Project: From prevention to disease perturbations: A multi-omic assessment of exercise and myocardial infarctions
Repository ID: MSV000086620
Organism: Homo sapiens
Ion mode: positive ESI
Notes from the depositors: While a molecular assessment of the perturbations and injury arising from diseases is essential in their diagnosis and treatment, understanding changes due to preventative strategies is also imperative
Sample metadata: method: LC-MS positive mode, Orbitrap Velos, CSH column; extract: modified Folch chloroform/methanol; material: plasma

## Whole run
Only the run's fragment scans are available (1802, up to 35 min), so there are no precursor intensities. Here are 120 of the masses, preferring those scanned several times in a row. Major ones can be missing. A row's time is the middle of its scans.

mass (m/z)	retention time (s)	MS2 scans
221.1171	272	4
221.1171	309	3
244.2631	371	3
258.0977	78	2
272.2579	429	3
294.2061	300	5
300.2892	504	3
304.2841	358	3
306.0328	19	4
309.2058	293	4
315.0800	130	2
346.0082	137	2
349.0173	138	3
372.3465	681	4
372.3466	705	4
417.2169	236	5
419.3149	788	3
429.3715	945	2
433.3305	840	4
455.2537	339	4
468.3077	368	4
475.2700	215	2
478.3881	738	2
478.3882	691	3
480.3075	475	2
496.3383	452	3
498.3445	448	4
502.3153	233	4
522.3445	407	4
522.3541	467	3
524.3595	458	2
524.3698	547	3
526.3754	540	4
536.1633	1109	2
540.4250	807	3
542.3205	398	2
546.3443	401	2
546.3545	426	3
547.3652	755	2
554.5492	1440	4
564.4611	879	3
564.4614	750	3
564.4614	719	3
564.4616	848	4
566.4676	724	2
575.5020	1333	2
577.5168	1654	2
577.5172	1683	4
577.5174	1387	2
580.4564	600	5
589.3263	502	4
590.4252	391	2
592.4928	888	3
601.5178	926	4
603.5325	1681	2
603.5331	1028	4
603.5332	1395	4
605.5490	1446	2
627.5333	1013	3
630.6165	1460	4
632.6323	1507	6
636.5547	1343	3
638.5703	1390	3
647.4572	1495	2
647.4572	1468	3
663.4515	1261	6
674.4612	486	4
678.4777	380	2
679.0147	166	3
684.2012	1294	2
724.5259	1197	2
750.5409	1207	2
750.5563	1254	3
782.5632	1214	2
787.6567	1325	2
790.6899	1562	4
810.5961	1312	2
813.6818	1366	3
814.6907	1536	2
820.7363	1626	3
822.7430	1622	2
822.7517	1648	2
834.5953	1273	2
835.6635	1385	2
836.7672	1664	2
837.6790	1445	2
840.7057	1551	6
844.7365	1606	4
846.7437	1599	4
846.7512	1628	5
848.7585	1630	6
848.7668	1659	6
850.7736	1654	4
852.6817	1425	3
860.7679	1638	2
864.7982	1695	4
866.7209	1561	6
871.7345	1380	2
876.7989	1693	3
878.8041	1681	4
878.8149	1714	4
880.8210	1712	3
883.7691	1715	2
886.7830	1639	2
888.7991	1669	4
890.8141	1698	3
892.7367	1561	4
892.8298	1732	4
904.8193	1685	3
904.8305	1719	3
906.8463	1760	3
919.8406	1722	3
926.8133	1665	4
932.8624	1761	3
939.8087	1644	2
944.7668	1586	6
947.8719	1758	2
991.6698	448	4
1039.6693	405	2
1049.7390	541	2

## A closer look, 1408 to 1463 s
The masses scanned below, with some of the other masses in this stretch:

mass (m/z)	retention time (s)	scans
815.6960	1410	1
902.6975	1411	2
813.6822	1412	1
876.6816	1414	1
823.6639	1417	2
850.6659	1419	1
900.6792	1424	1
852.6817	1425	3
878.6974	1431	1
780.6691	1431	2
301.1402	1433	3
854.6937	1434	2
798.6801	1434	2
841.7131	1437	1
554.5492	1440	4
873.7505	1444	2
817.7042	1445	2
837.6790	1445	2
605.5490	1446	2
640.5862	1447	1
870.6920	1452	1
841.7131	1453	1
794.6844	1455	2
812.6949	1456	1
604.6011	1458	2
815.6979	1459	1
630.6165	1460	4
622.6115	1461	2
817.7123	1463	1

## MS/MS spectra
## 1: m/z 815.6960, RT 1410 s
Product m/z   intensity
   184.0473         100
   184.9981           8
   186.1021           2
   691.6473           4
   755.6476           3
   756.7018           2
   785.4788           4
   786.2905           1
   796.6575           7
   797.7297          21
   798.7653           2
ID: Tentative composition C47H96N2O6P+. This scan alone may not settle the call.

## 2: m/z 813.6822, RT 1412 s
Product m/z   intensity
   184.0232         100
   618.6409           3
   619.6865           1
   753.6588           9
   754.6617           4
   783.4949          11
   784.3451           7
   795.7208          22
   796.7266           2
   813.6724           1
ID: Tentative composition C47H94N2O6P+. This scan alone may not settle the call.

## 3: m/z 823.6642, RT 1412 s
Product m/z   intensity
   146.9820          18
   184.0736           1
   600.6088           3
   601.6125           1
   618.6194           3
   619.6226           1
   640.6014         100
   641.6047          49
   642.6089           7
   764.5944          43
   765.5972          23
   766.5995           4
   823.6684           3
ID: Ion C46H93N2NaO6P+, likely [M+Na]+ of C46H93N2O6P; structure open. Likely class: Sphingolipids.

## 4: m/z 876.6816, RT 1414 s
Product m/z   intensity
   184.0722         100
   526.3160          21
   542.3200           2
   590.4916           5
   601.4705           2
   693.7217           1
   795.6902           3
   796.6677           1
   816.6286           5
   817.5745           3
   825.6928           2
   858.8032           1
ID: Level 3: PC O-44:6 | C52H94NO7P | [M+H]+.

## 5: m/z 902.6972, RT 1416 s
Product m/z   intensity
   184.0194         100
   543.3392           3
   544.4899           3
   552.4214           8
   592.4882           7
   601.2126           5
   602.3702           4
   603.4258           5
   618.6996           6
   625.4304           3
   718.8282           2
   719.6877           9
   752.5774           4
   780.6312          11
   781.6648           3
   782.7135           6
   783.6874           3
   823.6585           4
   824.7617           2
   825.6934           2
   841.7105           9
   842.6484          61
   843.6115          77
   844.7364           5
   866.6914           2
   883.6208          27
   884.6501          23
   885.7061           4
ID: Tentative composition C52H98NNaO7P+. Another ion of the same compound would help confirm this.

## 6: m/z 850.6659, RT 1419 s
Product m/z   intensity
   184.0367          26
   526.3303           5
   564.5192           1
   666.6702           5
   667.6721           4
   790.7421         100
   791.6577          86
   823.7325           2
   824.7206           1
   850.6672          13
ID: Composition C50H93NO7P+; not identified further. Likely class: Glycerophospholipids. This scan alone may not settle the call.

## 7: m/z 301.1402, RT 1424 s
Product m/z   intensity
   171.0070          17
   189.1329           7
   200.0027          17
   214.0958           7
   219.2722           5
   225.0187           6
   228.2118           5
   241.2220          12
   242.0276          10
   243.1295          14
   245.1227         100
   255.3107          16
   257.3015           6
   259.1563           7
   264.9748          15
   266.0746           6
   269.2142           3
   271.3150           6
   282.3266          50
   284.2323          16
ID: Tentative composition C16H22NaO4+. This scan alone may not settle the call.

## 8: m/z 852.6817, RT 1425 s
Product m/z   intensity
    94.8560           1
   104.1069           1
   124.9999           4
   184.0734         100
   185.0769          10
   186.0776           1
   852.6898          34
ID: Level 3: PC O-42:4 | C50H94NO7P | [M+H]+. Only the total of carbons and double bonds is known.

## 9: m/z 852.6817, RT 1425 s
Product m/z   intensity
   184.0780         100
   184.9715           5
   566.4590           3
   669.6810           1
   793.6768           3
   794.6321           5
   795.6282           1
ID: Tentative composition C50H95NO7P+. Much of the strong signal is not assigned to this ion.

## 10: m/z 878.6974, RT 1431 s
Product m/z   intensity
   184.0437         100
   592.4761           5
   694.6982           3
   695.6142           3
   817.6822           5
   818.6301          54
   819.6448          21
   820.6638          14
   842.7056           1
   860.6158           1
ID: Tentative composition C52H97NO7P+. This scan alone may not settle the call.

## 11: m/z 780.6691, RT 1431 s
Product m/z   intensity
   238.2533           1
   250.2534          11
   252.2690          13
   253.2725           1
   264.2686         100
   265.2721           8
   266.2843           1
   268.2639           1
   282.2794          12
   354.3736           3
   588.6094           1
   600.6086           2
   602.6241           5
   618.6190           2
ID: Composition C47H90NO7+; not identified further.

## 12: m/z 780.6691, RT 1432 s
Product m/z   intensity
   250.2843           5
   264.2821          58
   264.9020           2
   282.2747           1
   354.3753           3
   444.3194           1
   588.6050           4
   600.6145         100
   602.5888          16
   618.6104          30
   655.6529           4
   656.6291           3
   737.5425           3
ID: Composition C47H90NO7+; not identified further. Likely class: Sphingolipids. This scan alone may not settle the call.

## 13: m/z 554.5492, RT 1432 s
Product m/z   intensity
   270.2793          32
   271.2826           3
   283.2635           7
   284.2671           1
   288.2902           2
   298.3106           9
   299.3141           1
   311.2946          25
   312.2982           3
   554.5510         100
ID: Tentative composition C35H72NO3+. This scan alone may not settle the call.

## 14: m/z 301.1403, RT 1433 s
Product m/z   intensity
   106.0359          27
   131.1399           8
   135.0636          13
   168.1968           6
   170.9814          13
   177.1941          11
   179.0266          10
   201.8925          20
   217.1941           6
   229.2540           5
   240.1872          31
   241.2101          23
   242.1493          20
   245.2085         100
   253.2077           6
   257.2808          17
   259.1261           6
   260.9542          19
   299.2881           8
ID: Tentative composition C16H22NaO4+. This scan alone may not settle the call.

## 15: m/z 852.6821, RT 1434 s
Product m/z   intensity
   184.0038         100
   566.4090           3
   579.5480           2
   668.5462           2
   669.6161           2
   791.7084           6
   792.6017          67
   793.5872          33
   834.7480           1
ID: Tentative composition C50H95NO7P+. This scan alone may not settle the call.

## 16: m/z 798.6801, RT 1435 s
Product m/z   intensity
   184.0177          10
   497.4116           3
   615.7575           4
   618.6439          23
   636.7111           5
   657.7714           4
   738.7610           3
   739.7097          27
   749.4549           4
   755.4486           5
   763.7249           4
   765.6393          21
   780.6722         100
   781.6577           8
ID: Neutral losses: H2O to 780.6722. Probably HexCer 41:1;O2, C47H91NO8, as [M+H]+.

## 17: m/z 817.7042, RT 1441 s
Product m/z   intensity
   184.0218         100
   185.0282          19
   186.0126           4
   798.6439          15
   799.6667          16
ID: Tentative composition C47H96N2O6P+. The selected precursor is its M+2 isotope peak.

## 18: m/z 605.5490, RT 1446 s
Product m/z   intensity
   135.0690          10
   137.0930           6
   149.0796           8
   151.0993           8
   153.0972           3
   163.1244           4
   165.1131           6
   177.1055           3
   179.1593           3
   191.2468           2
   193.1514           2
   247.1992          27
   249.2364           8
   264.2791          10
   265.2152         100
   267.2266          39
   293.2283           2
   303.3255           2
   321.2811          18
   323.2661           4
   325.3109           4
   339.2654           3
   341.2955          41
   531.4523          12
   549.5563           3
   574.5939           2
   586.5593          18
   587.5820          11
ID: Tentative composition C39H73O4+.

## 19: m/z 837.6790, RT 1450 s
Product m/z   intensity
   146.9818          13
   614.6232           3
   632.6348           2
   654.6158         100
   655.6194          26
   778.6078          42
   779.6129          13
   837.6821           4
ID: Ion C47H95N2NaO6P+, likely [M+Na]+ of C47H95N2O6P; structure open.

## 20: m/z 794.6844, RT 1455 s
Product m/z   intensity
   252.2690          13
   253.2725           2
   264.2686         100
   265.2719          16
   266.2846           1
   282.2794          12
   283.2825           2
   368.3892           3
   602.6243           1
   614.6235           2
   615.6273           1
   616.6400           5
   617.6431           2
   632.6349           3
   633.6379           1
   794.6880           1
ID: Ion C48H92NO7+, likely [M+H-H2O]+ of C48H93NO8; structure open.

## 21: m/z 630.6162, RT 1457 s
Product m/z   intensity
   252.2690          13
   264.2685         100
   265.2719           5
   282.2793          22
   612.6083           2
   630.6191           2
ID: Level 3: Cer 18:1;O2/24:1 | C42H81NO3 | [M+H-H2O]+.

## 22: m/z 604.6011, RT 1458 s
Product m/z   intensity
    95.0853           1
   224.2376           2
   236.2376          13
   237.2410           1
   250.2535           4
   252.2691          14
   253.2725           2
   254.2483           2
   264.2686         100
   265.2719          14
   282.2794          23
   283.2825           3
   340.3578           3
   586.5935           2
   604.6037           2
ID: [M+H-H2O]+ of Cer 18:1;O2/22:0, C40H79NO3 (rule-based lipid annotation). Double-bond positions are not determined.

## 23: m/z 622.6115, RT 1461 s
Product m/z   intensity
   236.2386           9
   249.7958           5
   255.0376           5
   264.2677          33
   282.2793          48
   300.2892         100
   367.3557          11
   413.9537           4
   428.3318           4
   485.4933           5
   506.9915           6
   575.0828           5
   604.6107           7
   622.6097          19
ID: Appears at about the same time as scan 22, and the two masses fit one molecule, C40H79NO3, as [M+H-H2O]+ there and [M+H]+ here. [M+H]+ of Cer 18:1;O2/22:0, C40H79NO3 (rule-based lipid annotation).

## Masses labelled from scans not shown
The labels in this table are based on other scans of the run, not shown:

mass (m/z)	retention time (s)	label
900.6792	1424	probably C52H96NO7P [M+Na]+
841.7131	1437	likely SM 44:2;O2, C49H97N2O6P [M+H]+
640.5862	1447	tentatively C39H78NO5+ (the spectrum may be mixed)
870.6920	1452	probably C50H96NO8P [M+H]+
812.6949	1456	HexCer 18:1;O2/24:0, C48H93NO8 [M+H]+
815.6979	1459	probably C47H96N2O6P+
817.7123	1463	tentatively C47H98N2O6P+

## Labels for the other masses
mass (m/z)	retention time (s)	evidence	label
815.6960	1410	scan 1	tentatively C47H96N2O6P+
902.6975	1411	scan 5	tentatively C52H98NNaO7P+
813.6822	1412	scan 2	tentatively C47H94N2O6P+
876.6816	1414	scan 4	PC O-44:6, C52H94NO7P [M+H]+
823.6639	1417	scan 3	probably C46H93N2O6P [M+Na]+
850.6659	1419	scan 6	probably C50H93NO7P+
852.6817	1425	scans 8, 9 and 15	PC O-42:4, C50H94NO7P [M+H]+
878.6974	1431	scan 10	tentatively C52H97NO7P+
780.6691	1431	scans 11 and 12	C47H90NO7+
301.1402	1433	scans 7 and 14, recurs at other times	tentatively C16H22NaO4+ (perhaps background, or a peak's tail)
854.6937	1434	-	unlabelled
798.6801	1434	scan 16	likely HexCer 41:1;O2, C47H91NO8 [M+H]+
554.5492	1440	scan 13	tentatively C35H72NO3+
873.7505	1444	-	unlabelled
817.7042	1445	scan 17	perhaps an isotope peak of C47H96N2O6P+
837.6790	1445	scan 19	probably C47H95N2O6P [M+Na]+
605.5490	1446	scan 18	tentatively C39H73O4+
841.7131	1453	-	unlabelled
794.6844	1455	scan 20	probably C48H93NO8 [M+H-H2O]+
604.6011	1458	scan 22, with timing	probably [M+H-H2O]+ of the molecule that gives 622.6115 (Cer 18:1;O2/22:0)
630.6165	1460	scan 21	Cer 18:1;O2/24:1, C42H81NO3 [M+H-H2O]+
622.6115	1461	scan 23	Cer 18:1;O2/22:0, C40H79NO3 [M+H]+

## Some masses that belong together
- At 1461 s, 2 masses probably come from one molecule, Cer 18:1;O2/22:0 (C40H79NO3): 622.6115 [M+H]+ and 604.6011 [M+H-H2O]+.